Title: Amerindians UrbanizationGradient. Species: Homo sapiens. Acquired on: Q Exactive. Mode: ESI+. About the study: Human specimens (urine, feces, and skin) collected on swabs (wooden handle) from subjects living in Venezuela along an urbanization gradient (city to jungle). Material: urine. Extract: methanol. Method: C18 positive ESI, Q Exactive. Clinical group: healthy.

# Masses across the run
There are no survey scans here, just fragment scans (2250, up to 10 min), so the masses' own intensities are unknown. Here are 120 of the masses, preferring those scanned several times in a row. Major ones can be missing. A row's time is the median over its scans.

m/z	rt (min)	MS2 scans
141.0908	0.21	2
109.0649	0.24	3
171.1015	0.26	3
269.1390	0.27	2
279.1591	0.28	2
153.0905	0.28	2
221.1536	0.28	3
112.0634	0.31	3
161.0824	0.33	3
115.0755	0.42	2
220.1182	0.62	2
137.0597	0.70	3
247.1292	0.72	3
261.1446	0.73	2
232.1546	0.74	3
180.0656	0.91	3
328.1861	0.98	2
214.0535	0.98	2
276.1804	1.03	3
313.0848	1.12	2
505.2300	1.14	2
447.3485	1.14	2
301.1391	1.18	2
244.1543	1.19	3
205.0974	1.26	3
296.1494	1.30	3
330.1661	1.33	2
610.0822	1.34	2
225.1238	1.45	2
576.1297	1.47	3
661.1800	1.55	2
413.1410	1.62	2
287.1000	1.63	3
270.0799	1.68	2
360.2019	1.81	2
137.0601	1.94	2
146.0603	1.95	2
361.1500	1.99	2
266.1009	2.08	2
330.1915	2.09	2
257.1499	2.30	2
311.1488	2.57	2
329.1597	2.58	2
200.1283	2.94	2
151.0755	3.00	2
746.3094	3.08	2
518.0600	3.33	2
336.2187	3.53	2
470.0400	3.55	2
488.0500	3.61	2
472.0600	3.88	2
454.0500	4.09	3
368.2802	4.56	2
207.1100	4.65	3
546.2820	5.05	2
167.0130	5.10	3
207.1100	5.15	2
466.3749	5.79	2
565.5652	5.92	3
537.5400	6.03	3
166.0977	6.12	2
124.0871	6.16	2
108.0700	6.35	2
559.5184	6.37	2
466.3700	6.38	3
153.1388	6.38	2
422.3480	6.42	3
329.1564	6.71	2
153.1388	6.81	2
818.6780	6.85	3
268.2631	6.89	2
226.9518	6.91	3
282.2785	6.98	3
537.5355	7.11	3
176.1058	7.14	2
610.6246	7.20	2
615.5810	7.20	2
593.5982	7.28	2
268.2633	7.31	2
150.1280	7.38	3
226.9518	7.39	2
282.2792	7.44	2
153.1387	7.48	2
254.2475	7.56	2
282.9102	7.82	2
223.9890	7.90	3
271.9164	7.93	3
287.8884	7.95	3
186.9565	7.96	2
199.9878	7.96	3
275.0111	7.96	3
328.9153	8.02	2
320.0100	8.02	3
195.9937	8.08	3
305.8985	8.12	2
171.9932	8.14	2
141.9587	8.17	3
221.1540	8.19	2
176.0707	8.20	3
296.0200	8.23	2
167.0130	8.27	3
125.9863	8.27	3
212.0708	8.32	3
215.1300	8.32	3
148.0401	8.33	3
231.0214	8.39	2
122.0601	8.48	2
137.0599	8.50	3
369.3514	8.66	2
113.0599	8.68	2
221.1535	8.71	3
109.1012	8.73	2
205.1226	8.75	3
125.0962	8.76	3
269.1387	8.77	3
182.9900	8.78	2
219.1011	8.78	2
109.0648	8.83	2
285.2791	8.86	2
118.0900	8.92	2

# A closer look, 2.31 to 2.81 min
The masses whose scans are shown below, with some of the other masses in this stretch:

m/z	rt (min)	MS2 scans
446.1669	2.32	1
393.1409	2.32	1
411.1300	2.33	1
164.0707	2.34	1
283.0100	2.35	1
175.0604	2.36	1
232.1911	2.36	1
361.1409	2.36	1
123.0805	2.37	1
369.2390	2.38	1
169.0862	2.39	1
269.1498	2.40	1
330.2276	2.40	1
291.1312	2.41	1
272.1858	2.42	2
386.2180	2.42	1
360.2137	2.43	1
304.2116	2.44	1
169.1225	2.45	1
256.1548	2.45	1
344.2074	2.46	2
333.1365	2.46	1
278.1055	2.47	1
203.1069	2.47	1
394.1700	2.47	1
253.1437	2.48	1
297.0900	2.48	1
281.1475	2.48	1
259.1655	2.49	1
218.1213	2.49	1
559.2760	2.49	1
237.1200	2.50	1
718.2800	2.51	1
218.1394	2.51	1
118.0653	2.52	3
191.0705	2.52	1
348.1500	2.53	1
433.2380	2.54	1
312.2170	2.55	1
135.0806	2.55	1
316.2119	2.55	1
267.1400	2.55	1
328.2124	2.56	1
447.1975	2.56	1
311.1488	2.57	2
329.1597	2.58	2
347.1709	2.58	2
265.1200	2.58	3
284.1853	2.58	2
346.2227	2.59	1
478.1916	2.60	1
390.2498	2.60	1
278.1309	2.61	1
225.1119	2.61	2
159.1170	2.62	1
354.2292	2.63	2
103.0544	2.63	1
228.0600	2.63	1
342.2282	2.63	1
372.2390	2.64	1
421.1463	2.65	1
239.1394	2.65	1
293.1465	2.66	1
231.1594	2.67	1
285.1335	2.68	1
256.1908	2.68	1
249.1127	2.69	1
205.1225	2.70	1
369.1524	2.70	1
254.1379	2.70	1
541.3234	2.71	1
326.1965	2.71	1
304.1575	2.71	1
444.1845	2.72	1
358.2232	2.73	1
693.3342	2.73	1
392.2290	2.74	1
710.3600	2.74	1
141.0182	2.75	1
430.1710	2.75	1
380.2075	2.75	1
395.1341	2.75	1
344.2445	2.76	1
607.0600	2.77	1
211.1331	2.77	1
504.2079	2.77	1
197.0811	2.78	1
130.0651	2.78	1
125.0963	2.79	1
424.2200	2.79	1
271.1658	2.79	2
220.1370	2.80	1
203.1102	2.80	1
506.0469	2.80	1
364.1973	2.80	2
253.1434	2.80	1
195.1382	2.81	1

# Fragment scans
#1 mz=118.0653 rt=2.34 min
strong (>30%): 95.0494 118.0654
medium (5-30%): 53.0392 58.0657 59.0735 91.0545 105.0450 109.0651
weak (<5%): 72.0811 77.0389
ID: The ion is C8H8N+.

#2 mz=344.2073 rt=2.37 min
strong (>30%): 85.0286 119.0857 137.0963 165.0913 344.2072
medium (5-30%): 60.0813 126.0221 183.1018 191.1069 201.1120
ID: CAR 10:2;O2, C17H29NO6, [M+H]+; acylcarnitine by its class-specific fragments. The places of the oxygens and of any double bond are not determined.
Peak assignments:
- 60.0813 C3H10N+
- 85.0286 C4H5O2+
- 119.0857 C9H11+
- 137.0963 C9H13O+
- 165.0913 C10H13O2+
- 183.1018 C10H15O3+
- 201.1120 C10H17O4+
- 344.2072 C17H30NO6+ (precursor)

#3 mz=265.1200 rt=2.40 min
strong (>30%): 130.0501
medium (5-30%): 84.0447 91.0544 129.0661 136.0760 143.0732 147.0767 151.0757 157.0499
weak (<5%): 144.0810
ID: C13H17N2O4+; most likely C13H16N2O4 as [M+H]+. No structure assigned. (p = 0.73).
Peak assignments:
- 84.0447 C4H6NO+
- 91.0544 C7H7+
- 129.0661 C5H9N2O2+
- 130.0501 C5H8NO3+
- 136.0760 C8H10NO+
- 143.0732 C10H9N+•
- 144.0810 C10H10N+
- 147.0767 C5H11N2O3+
- 151.0757 C9H11O2+
- 157.0499 C7H9O4+

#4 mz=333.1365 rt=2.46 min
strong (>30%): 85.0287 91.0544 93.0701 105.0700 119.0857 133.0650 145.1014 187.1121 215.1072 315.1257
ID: Best ion formula, uncertain: C15H25O6S+. Another ion of the same compound would help confirm this. (p = 0.57).
Peak assignments:
- 85.0287 C4H5O2+
- 91.0544 C7H7+
- 93.0701 C7H9+
- 105.0700 C8H9+
- 119.0857 C9H11+
- 133.0650 C9H9O+
- 145.1014 C11H13+
- 187.1121 C13H15O+
- 215.1072 C14H15O2+
- 315.1257 C15H23O5S+

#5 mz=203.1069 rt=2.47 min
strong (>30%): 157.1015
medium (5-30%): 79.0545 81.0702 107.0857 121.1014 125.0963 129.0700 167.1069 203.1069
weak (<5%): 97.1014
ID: The ion is C13H15O2+. (p = 0.99).
Peak assignments:
- 79.0545 C6H7+
- 81.0702 C6H9+
- 107.0857 C8H11+
- 121.1014 C9H13+
- 129.0700 C10H9+
- 157.1015 C12H13+
- 203.1069 C13H15O2+ (precursor)

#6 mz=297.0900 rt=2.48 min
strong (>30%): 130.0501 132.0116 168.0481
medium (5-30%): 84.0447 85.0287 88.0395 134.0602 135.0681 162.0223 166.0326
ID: Mass differences fit C5H7NO3 to 168.0481. Low-mass fragments fit 130.0501 C5H8NO3+, 88.0395 C3H6NO2+, 85.0287 C4H5O2+, 84.0447 C4H6NO+. Ranked ion formulas (unconfirmed): C13H17N2O4S+, score 0.33.

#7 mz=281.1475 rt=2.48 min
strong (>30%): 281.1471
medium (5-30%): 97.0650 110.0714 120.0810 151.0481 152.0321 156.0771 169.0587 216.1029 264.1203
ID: [M+Na]+ of C12H22N2O4; probably Gln-C7:0, CCCCCCC(=O)NC(CCC(N)=O)C(=O)O or a near isomer. (p = 0.78).
Ranked candidates for C12H22N2O4 [M+Na]+:
- Gln-C7:0, CCCCCCC(=O)NC(CCC(N)=O)C(=O)O: 11%
- none of these: 89%
Peak assignments:
- 97.0650 C6H9O+
- 120.0810 C8H10N+
- 151.0481 C5H8N2NaO2+
- 152.0321 C5H7NNaO3+
- 169.0587 C5H10N2NaO3+
- 264.1203 C12H19NNaO4+
- 281.1471 C12H22N2NaO4+ (precursor)

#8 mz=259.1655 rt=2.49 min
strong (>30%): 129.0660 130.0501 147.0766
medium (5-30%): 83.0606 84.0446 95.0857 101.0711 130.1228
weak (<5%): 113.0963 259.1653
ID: Comes out with scan 7, and together they fit one molecule, C12H22N2O4, as [M+Na]+ there and [M+H]+ here. From this scan alone: [M+H]+ of C12H22N2O4; a weak lead is 4-methylhexanoylglutamine, CCC(C)CCC(=O)NC(CCC(N)=O)C(=O)O or something close to it. (p = 0.53).
Peak assignments:
- 83.0606 C4H7N2+
- 84.0446 C4H6NO+
- 95.0857 C7H11+
- 101.0711 C4H9N2O+
- 113.0963 C7H13O+
- 129.0660 C5H9N2O2+
- 130.0501 C5H8NO3+
- 130.1228 C7H16NO+
- 147.0766 C5H11N2O3+
- 259.1653 C12H23N2O4+ (precursor)

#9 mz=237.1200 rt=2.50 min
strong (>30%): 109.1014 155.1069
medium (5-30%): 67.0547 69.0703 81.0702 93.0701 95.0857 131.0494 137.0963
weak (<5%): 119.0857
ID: Low-mass fragments fit 155.1069 C9H15O2+, 137.0963 C9H13O+, 109.1014 C8H13+, 95.0857 C7H11+, 93.0701 C7H9+, 81.0702 C6H9+, 69.0703 C5H9+, 67.0547 C5H7+.

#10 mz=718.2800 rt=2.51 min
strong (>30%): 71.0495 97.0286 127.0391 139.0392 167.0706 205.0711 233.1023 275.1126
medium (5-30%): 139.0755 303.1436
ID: Low-mass fragments fit 139.0392 C7H7O3+, 127.0391 C6H7O3+, 97.0286 C5H5O2+, 71.0495 C4H7O+. Ranked ion formulas (unconfirmed): C28H48NO20+, score 0.16; C46H40NO7+, score 0.10.

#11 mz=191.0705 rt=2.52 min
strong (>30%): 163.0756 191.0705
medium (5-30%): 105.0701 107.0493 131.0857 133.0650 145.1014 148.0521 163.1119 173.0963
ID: [M+H-H2O]+ of C11H12O4; a weak lead is 3,4-Dimethoxycinnamic acid, COc1ccc(C=CC(=O)O)cc1OC or something close to it. (p = 0.65).
Ranked candidates for C11H12O4 [M+H-H2O]+:
- 3,4-Dimethoxycinnamic acid, COc1ccc(C=CC(=O)O)cc1OC: 44%
- 3,5-Dimethoxycinnamic acid, COc1cc(C=CC(=O)O)cc(OC)c1: 3%
- none of these: 53%
Peak assignments:
- 105.0701 C8H9+
- 107.0493 C7H7O+
- 133.0650 C9H9O+
- 148.0521 C9H8O2+•
- 163.0756 C10H11O2+
- 191.0705 C11H11O3+ (precursor)

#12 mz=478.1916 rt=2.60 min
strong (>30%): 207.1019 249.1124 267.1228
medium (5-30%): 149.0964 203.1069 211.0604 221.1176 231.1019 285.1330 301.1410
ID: C20H32NO12+; most likely C20H28O12 as [M+NH4]+. No structure assigned. (p = 0.99).
Peak assignments:
- 149.0964 C10H13O+
- 203.1069 C13H15O2+
- 207.1019 C12H15O3+
- 211.0604 C10H11O5+
- 221.1176 C13H17O3+
- 231.1019 C14H15O3+
- 249.1124 C14H17O4+
- 267.1228 C14H19O5+
- 285.1330 C14H21O6+

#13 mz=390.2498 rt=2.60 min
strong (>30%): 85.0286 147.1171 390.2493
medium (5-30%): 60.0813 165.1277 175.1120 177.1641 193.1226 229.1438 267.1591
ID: C19H36NO7+; most likely C19H35NO7 as [M+H]+. No structure assigned. (p = 0.98).
Peak assignments:
- 60.0813 C3H10N+
- 85.0286 C4H5O2+
- 147.1171 C11H15+
- 165.1277 C11H17O+
- 175.1120 C12H15O+
- 177.1641 C13H21+
- 193.1226 C12H17O2+
- 229.1438 C12H21O4+
- 390.2493 C19H36NO7+ (precursor)

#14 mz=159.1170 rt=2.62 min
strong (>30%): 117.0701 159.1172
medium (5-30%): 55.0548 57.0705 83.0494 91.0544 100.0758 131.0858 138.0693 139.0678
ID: Best ion formula, uncertain: C12H15+. Possibly formed in the source. (p = 0.80).
Peak assignments:
- 55.0548 C4H7+
- 57.0705 C4H9+
- 91.0544 C7H7+
- 117.0701 C9H9+
- 131.0858 C10H11+
- 159.1172 C12H15+ (precursor)

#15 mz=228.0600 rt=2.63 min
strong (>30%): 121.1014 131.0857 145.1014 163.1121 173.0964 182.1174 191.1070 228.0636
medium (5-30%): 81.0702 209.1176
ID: Not annotated.

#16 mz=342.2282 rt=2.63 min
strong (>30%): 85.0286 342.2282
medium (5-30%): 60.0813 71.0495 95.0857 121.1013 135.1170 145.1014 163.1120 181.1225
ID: Level 3: CAR 11:2;O | C18H31NO5 | [M+H]+.
Peak assignments:
- 60.0813 C3H10N+
- 71.0495 C4H7O+
- 85.0286 C4H5O2+
- 95.0857 C7H11+
- 121.1013 C9H13+
- 135.1170 C10H15+
- 145.1014 C11H13+
- 163.1120 C11H15O+
- 181.1225 C11H17O2+
- 342.2282 C18H32NO5+ (precursor)

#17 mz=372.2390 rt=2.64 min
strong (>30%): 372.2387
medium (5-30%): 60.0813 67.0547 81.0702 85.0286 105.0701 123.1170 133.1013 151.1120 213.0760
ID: Elutes with scan 13, and the two masses fit one molecule, C19H35NO7, as [M+H]+ there and [M+H-H2O]+ here. Without that clue: [M+H]+ of CAR 12:2;O2, C19H33NO6 (rule-based lipid annotation).
Peak assignments:
- 60.0813 C3H10N+
- 67.0547 C5H7+
- 81.0702 C6H9+
- 85.0286 C4H5O2+
- 105.0701 C8H9+
- 123.1170 C9H15+
- 133.1013 C10H13+
- 151.1120 C10H15O+
- 213.0760 C10H13O5+
- 372.2387 C19H34NO6+ (precursor)

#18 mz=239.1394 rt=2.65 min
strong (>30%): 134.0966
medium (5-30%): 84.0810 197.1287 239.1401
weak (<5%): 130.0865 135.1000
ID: C12H19N2O3+; most likely C12H18N2O3 as [M+H]+. No structure assigned. (p = 0.99).
Ranked candidates for C12H18N2O3 [M+H]+:
- CC(=O)NC(CCCCn1cccc1)C(=O)O (in silico): 13%
- CC(=O)c1cccn1CCCCC(N)C(=O)O (in silico): 6%
- none of these: 81%
Peak assignments:
- 84.0810 C5H10N+
- 130.0865 C6H12NO2+
- 134.0966 C9H12N+
- 197.1287 C10H17N2O2+
- 239.1401 C12H19N2O3+ (precursor)

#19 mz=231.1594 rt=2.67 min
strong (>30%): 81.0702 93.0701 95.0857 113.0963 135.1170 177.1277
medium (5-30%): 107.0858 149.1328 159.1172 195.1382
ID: C12H23O4+; most likely C12H22O4 as [M+H]+. No structure assigned. (p = 0.97).
Peak assignments:
- 81.0702 C6H9+
- 93.0701 C7H9+
- 95.0857 C7H11+
- 107.0858 C8H11+
- 113.0963 C7H13O+
- 135.1170 C10H15+
- 149.1328 C11H17+
- 159.1172 C12H15+
- 177.1277 C12H17O+
- 195.1382 C12H19O2+

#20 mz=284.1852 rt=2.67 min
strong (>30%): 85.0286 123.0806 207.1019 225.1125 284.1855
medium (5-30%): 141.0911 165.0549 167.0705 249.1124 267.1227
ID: Level 3: CAR 8:2 | C15H25NO4 | [M+H]+. The chain is known only by its carbons and double bonds.
Peak assignments:
- 85.0286 C4H5O2+
- 123.0806 C8H11O+
- 141.0911 C8H13O2+
- 167.0705 C9H11O3+
- 207.1019 C12H15O3+
- 225.1125 C12H17O4+
- 284.1855 C15H26NO4+ (precursor)

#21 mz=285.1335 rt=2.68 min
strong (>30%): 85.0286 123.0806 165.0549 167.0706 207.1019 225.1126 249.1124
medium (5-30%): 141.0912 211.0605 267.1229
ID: C14H21O6+; most likely C14H20O6 as [M+H]+. No structure assigned. (p = 0.98).
Ranked candidates for C14H20O6 [M+H]+:
- Cc1c(CCCC(C)O)oc(CCC(=O)O)c1C(=O)O: 21%
- none of these: 79%
Peak assignments:
- 85.0286 C4H5O2+
- 123.0806 C8H11O+
- 141.0912 C8H13O2+
- 165.0549 C9H9O3+
- 167.0706 C9H11O3+
- 207.1019 C12H15O3+
- 211.0605 C10H11O5+
- 225.1126 C12H17O4+
- 249.1124 C14H17O4+
- 267.1229 C14H19O5+

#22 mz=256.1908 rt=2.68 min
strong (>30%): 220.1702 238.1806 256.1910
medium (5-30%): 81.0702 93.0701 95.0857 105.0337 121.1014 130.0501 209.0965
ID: The ion is C14H26NO3+. (p = 1.00).
Peak assignments:
- 81.0702 C6H9+
- 93.0701 C7H9+
- 95.0857 C7H11+
- 105.0337 C7H5O+
- 121.1014 C9H13+
- 130.0501 C5H8NO3+
- 220.1702 C14H22NO+
- 238.1806 C14H24NO2+
- 256.1910 C14H26NO3+ (precursor)

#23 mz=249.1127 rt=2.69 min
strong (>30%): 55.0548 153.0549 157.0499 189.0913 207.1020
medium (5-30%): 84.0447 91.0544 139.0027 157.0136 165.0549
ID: Appears at about the same time as scan 21, and together they fit one molecule, C14H20O6, as [M+H]+ there and [M+H-2H2O]+ here. That would make the ion C14H17O4+.
Peak assignments:
- 55.0548 C4H7+
- 91.0544 C7H7+
- 153.0549 C8H9O3+
- 157.0499 C7H9O4+
- 165.0549 C9H9O3+
- 189.0913 C12H13O2+
- 207.1020 C12H15O3+

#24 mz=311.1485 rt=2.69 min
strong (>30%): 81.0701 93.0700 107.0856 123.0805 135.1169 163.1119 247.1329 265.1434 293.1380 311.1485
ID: The ion is C16H23O6+. (p = 1.00).
Peak assignments:
- 81.0701 C6H9+
- 93.0700 C7H9+
- 107.0856 C8H11+
- 123.0805 C8H11O+
- 135.1169 C10H15+
- 163.1119 C11H15O+
- 247.1329 C15H19O3+
- 265.1434 C15H21O4+
- 293.1380 C16H21O5+
- 311.1485 C16H23O6+ (precursor)

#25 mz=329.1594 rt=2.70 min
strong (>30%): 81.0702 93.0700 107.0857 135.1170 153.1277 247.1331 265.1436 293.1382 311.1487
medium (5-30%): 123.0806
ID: The ion is C16H25O7+. (p = 0.98).
Peak assignments:
- 81.0702 C6H9+
- 93.0700 C7H9+
- 107.0857 C8H11+
- 123.0806 C8H11O+
- 135.1170 C10H15+
- 153.1277 C10H17O+
- 247.1331 C15H19O3+
- 265.1436 C15H21O4+
- 293.1382 C16H21O5+
- 311.1487 C16H23O6+

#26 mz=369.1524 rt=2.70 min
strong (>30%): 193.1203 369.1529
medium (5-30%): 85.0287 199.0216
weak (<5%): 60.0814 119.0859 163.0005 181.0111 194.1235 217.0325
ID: C16H26NaO8+; most likely C16H26O8 as [M+Na]+. No structure assigned. (p = 0.93).
Peak assignments:
- 85.0287 C4H5O2+
- 181.0111 C6H6NaO5+
- 193.1203 C10H18NaO2+
- 199.0216 C6H8NaO6+
- 369.1529 C16H26NaO8+ (precursor)

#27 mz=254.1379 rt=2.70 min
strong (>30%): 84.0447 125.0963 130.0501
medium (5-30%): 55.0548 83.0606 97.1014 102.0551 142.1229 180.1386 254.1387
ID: The ion is C13H20NO4+. (p = 0.99). Class: Carboxylic acids and derivatives.
Peak assignments:
- 55.0548 C4H7+
- 84.0447 C4H6NO+
- 97.1014 C7H13+
- 102.0551 C4H8NO2+
- 125.0963 C8H13O+
- 130.0501 C5H8NO3+
- 142.1229 C8H16NO+
- 180.1386 C11H18NO+
- 254.1387 C13H20NO4+ (precursor)

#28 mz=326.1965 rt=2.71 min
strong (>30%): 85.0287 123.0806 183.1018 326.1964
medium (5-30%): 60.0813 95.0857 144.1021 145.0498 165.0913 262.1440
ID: CAR 10:3;O, C17H27NO5, [M+H]+; acylcarnitine by its class-specific fragments.
Peak assignments:
- 60.0813 C3H10N+
- 85.0287 C4H5O2+
- 95.0857 C7H11+
- 123.0806 C8H11O+
- 144.1021 C7H14NO2+
- 145.0498 C6H9O4+
- 165.0913 C10H13O2+
- 183.1018 C10H15O3+
- 262.1440 C15H20NO3+
- 326.1964 C17H28NO5+ (precursor)

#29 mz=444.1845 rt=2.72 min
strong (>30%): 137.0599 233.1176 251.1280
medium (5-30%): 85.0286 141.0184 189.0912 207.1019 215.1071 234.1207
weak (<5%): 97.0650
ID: C20H30NO10+; most likely C20H26O10 as [M+NH4]+. No structure assigned. (p = 0.97).
Ranked candidates for C20H26O10 [M+NH4]+:
- delta-CEHC glucuronide, Cc1cc(OC2OC(C(=O)O)C(O)C(O)C2O)cc2c1OC(C)(CCC(=O)O)CC2: 14%
- none of these: 86%
Peak assignments:
- 85.0286 C4H5O2+
- 97.0650 C6H9O+
- 137.0599 C8H9O2+
- 141.0184 C6H5O4+
- 189.0912 C12H13O2+
- 207.1019 C12H15O3+
- 215.1071 C14H15O2+
- 233.1176 C14H17O3+
- 251.1280 C14H19O4+

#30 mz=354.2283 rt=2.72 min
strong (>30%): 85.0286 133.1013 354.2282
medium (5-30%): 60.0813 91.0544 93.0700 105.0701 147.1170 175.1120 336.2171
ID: Elutes with scan 17, and together they fit one molecule, C19H33NO6, as [M+H]+ there and [M+H-H2O]+ here. Going by this scan only: acylcarnitine; CAR 12:3;O; C19H31NO5; [M+H]+.
Peak assignments:
- 60.0813 C3H10N+
- 85.0286 C4H5O2+
- 91.0544 C7H7+
- 93.0700 C7H9+
- 105.0701 C8H9+
- 133.1013 C10H13+
- 147.1170 C11H15+
- 175.1120 C12H15O+
- 336.2171 C19H30NO4+
- 354.2282 C19H32NO5+ (precursor)

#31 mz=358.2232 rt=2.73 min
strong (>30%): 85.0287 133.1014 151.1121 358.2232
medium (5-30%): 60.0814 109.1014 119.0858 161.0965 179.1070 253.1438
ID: acylcarnitine; CAR 11:2;O2; C18H31NO6; [M+H]+.
Peak assignments:
- 60.0814 C3H10N+
- 85.0287 C4H5O2+
- 109.1014 C8H13+
- 119.0858 C9H11+
- 133.1014 C10H13+
- 151.1121 C10H15O+
- 161.0965 C11H13O+
- 179.1070 C11H15O2+
- 253.1438 C14H21O4+
- 358.2232 C18H32NO6+ (precursor)

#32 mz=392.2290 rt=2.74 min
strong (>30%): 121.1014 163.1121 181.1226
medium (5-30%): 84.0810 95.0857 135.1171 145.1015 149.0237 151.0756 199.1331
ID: C18H34NO8+; most likely C18H30O8 as [M+NH4]+. No structure assigned. (p = 0.96).
Peak assignments:
- 95.0857 C7H11+
- 121.1014 C9H13+
- 135.1171 C10H15+
- 145.1015 C11H13+
- 149.0237 C8H5O3+
- 151.0756 C9H11O2+
- 163.1121 C11H15O+
- 181.1226 C11H17O2+
- 199.1331 C11H19O3+

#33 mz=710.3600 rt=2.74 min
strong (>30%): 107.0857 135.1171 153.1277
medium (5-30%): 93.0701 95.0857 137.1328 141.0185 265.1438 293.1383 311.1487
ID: C32H56NO16+; most likely C32H52O16 as [M+NH4]+. No structure assigned. (p = 0.77).
Peak assignments:
- 93.0701 C7H9+
- 95.0857 C7H11+
- 107.0857 C8H11+
- 135.1171 C10H15+
- 137.1328 C10H17+
- 141.0185 C6H5O4+
- 153.1277 C10H17O+
- 265.1438 C15H21O4+
- 293.1383 C16H21O5+
- 311.1487 C16H23O6+

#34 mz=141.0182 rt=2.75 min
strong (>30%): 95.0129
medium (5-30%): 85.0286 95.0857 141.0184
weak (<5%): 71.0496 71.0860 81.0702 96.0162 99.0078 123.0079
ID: Level 3: related to the [M+H]+ ion of Phloroglucinol, Oc1cc(O)cc(O)c1, with +O -H2 (+13.9793 Da). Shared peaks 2, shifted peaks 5. So [M+H]+ of C6H4O4. The link is tentative.
Peak assignments:
- 85.0286 C4H5O2+
- 95.0129 C5H3O2+
- 141.0184 C6H5O4+ (precursor)

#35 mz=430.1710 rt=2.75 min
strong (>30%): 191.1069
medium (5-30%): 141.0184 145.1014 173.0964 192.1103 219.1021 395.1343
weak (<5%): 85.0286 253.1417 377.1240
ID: [M+NH4]+ of C19H24O10; a weak lead is CC(Cc1ccc(C(C)C(=O)OC2OC(C(=O)O)C(O)C(O)C2O)cc1)C(=O)O or something close to it. (p = 0.50).
Ranked candidates for C19H24O10 [M+NH4]+:
- CC(Cc1ccc(C(C)C(=O)OC2OC(C(=O)O)C(O)C(O)C2O)cc1)C(=O)O: 17%
- none of these: 83%
Peak assignments:
- 141.0184 C6H5O4+
- 145.1014 C11H13+
- 173.0964 C12H13O+
- 191.1069 C12H15O2+
- 219.1021 C13H15O3+
- 395.1343 C19H23O9+

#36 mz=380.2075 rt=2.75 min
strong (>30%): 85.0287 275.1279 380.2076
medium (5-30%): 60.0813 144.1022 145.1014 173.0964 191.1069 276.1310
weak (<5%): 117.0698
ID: C20H30NO6+; most likely C20H29NO6 as [M+H]+. No structure assigned. (p = 0.97).
Ranked candidates for C20H29NO6 [M+H]+:
- CC(Cc1ccc(C(C)C(=O)O)cc1)C(=O)OC(CC(=O)[O-])C[N+](C)(C)C (in silico): 12%
- CC(Cc1ccc(C(C)C(=O)OC(CC(=O)[O-])C[N+](C)(C)C)cc1)C(=O)O (in silico): 6%
- none of these: 82%
Peak assignments:
- 60.0813 C3H10N+
- 85.0287 C4H5O2+
- 144.1022 C7H14NO2+
- 145.1014 C11H13+
- 173.0964 C12H13O+
- 191.1069 C12H15O2+
- 275.1279 C16H19O4+
- 380.2076 C20H30NO6+ (precursor)

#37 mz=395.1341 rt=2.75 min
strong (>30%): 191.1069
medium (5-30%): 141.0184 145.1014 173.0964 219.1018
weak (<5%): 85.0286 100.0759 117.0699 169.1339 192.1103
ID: Comes out with scan 35, and the two masses fit one molecule, C19H24O10, as [M+NH4]+ there and [M+H-H2O]+ here. That would make the ion C19H23O9+.
Ranked candidates for C19H24O10 [M+H-H2O]+:
- CC(Cc1ccc(C(C)C(=O)OC2OC(C(=O)O)C(O)C(O)C2O)cc1)C(=O)O: 30%
- none of these: 70%
Peak assignments:
- 141.0184 C6H5O4+
- 145.1014 C11H13+
- 173.0964 C12H13O+
- 191.1069 C12H15O2+
- 219.1018 C13H15O3+

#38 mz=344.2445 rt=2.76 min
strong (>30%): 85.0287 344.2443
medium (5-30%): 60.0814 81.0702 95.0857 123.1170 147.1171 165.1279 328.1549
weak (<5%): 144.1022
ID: CAR 11:1;O, C18H33NO5, [M+H]+; acylcarnitine by its class-specific fragments.
Peak assignments:
- 60.0814 C3H10N+
- 81.0702 C6H9+
- 85.0287 C4H5O2+
- 95.0857 C7H11+
- 123.1170 C9H15+
- 144.1022 C7H14NO2+
- 147.1171 C11H15+
- 165.1279 C11H17O+
- 344.2443 C18H34NO5+ (precursor)

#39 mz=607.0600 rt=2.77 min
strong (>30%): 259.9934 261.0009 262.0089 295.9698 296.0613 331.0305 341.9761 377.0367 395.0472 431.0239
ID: No confident match or formula.

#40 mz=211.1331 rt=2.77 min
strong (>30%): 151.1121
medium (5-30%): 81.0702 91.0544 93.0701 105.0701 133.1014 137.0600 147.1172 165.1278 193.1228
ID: Level 3: C12H18O3 | [M+H]+ | Jasmonic acid or isomer | CCC=CCC1C(=O)CCC1CC(=O)O.
Peak assignments:
- 81.0702 C6H9+
- 91.0544 C7H7+
- 93.0701 C7H9+
- 105.0701 C8H9+
- 133.1014 C10H13+
- 137.0600 C8H9O2+
- 147.1172 C11H15+
- 151.1121 C10H15O+
- 165.1278 C11H17O+
- 193.1228 C12H17O2+

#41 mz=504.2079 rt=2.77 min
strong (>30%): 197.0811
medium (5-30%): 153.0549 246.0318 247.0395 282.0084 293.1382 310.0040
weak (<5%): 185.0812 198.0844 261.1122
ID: C22H34NO12+; most likely C22H30O12 as [M+NH4]+. No structure assigned. (p = 0.96).
Peak assignments:
- 153.0549 C8H9O3+
- 185.0812 C9H13O4+
- 197.0811 C10H13O4+
- 261.1122 C15H17O4+
- 282.0084 C7H8NO11+
- 293.1382 C16H21O5+
- 310.0040 C8H8NO12+

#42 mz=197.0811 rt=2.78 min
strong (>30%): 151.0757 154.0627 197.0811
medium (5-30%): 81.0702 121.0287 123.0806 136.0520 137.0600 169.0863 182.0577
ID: The ion is C10H13O4+. (p = 1.00).
Peak assignments:
- 81.0702 C6H9+
- 121.0287 C7H5O2+
- 123.0806 C8H11O+
- 136.0520 C8H8O2+•
- 137.0600 C8H9O2+
- 151.0757 C9H11O2+
- 154.0627 C8H10O3+•
- 169.0863 C9H13O3+
- 182.0577 C9H10O4+•
- 197.0811 C10H13O4+ (precursor)

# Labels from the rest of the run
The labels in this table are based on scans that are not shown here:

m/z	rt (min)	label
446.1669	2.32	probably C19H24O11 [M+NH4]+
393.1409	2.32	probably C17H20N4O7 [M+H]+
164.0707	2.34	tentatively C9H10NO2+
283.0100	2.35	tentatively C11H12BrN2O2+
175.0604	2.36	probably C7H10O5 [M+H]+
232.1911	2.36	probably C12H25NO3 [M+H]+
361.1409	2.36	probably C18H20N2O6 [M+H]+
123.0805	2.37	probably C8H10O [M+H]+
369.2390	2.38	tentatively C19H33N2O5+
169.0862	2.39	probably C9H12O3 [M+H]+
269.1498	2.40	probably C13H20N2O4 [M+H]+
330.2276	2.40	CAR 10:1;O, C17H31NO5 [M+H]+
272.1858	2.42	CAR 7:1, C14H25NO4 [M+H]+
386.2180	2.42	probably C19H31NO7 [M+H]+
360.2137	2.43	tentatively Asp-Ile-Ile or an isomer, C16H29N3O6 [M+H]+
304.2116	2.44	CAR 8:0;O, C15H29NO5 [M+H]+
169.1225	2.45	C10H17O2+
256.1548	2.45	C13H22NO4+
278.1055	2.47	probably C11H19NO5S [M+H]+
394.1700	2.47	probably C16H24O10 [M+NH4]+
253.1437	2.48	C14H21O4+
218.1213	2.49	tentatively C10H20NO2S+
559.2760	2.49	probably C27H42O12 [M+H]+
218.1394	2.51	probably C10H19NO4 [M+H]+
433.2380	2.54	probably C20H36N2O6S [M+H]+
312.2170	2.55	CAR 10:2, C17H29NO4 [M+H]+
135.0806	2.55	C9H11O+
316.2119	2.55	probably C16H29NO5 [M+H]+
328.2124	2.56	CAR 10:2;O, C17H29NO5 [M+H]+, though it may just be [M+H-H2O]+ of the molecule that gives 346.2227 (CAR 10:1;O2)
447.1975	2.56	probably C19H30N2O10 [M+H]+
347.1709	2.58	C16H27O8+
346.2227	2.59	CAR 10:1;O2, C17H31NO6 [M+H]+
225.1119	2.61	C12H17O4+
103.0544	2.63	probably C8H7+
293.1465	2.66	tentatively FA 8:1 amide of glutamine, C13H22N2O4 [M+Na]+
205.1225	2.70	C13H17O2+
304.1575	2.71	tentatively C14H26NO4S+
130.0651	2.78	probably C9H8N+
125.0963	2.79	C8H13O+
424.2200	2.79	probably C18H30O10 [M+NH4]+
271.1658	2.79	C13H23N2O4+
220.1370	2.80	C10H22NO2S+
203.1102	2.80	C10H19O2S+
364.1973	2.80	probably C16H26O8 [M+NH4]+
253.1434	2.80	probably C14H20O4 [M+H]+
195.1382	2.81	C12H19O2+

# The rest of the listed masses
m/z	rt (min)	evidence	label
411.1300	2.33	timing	probably [M+H-H2O]+ of the molecule that gives 446.1669 (C19H24O11)
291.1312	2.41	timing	probably [M+Na]+ of the molecule that gives 269.1498 (C13H20N2O4)
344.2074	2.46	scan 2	CAR 10:2;O2, C17H29NO6 [M+H]+
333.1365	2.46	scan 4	tentatively C15H25O6S+
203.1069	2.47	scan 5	C13H15O2+
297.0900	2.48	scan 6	no label
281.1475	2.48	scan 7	likely Gln-C7:0 or an isomer, C12H22N2O4 [M+Na]+
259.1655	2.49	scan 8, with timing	tentatively 4-methylhexanoylglutamine or an isomer, C12H22N2O4 [M+H]+, though it may just be [M+H]+ of the molecule that gives 281.1475 (likely Gln-C7:0 or an isomer)
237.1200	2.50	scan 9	no label
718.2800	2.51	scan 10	no label
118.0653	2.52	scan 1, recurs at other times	probably C8H8N+ (perhaps background, or a peak's tail)
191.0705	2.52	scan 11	tentatively 3,4-Dimethoxycinnamic acid or an isomer, C11H12O4 [M+H-H2O]+
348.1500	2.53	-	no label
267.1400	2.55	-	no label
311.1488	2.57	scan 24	C16H23O6+
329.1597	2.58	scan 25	C16H25O7+
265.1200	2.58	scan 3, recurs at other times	probably C13H16N2O4 [M+H]+ (perhaps background, or a peak's tail)
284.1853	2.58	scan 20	CAR 8:2, C15H25NO4 [M+H]+
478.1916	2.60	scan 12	probably C20H28O12 [M+NH4]+
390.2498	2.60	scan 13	probably C19H35NO7 [M+H]+
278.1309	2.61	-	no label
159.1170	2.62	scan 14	tentatively C12H15+
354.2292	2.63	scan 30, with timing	CAR 12:3;O, C19H31NO5 [M+H]+, though it may just be [M+H-H2O]+ of the molecule that gives 372.2390 (CAR 12:2;O2)
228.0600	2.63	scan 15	no label
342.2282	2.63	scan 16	CAR 11:2;O, C18H31NO5 [M+H]+
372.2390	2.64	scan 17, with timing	CAR 12:2;O2, C19H33NO6 [M+H]+, though it may just be [M+H-H2O]+ of the molecule that gives 390.2498 (C19H35NO7)
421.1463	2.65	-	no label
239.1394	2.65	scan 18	probably C12H18N2O3 [M+H]+
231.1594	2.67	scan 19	probably C12H22O4 [M+H]+
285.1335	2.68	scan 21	probably C14H20O6 [M+H]+
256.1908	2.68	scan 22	C14H26NO3+
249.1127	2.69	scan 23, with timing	probably [M+H-2H2O]+ of the molecule that gives 285.1335 (C14H20O6)
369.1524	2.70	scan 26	probably C16H26O8 [M+Na]+
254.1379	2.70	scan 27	C13H20NO4+
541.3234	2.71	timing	probably [2M+H]+ of the molecule that gives 293.1465 (tentatively FA 8:1 amide of glutamine)
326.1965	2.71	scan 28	CAR 10:3;O, C17H27NO5 [M+H]+
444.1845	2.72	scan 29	probably C20H26O10 [M+NH4]+
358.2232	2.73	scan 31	CAR 11:2;O2, C18H31NO6 [M+H]+
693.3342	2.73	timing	probably [M+H]+ of the molecule that gives 710.3600 (C32H52O16)
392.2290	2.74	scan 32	probably C18H30O8 [M+NH4]+
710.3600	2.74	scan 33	probably C32H52O16 [M+NH4]+
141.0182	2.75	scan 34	probably C6H4O4 [M+H]+
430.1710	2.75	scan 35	tentatively CC(Cc1ccc(C(C)C(=O)OC2OC(C(=O)O)C(O)C(O)C2O)cc1)C(=O)O or an isomer, C19H24O10 [M+NH4]+
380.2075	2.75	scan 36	probably C20H29NO6 [M+H]+
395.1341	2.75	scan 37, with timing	probably [M+H-H2O]+ of the molecule that gives 430.1710 (C19H24O10)
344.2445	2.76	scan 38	CAR 11:1;O, C18H33NO5 [M+H]+
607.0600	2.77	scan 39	no label
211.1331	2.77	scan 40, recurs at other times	tentatively Jasmonic acid or an isomer, C12H18O3 [M+H]+ (perhaps background, or a peak's tail)
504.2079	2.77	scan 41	probably C22H30O12 [M+NH4]+
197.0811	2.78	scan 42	C10H13O4+
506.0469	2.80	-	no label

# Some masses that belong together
- At 2.32 min, 2 masses probably come from one molecule, C19H24O11: 446.1669 [M+NH4]+ and 411.1300 [M+H-H2O]+.
- At 2.40 min, 2 masses probably come from one molecule, C13H20N2O4: 269.1498 [M+H]+ and 291.1312 [M+Na]+.
- At 2.66 min, 2 masses probably come from one molecule, tentatively FA 8:1 amide of glutamine (C13H22N2O4): 293.1465 [M+Na]+ and 541.3234 [2M+H]+.
- At 2.68 min, 2 masses probably come from one molecule, C14H20O6: 285.1335 [M+H]+ and 249.1127 [M+H-2H2O]+.
- At 2.74 min, 2 masses probably come from one molecule, C32H52O16: 710.3600 [M+NH4]+ and 693.3342 [M+H]+.
- At 2.75 min, 2 masses probably come from one molecule, tentatively CC(Cc1ccc(C(C)C(=O)OC2OC(C(=O)O)C(O)C(O)C2O)cc1)C(=O)O or an isomer (C19H24O10): 430.1710 [M+NH4]+ and 395.1341 [M+H-H2O]+.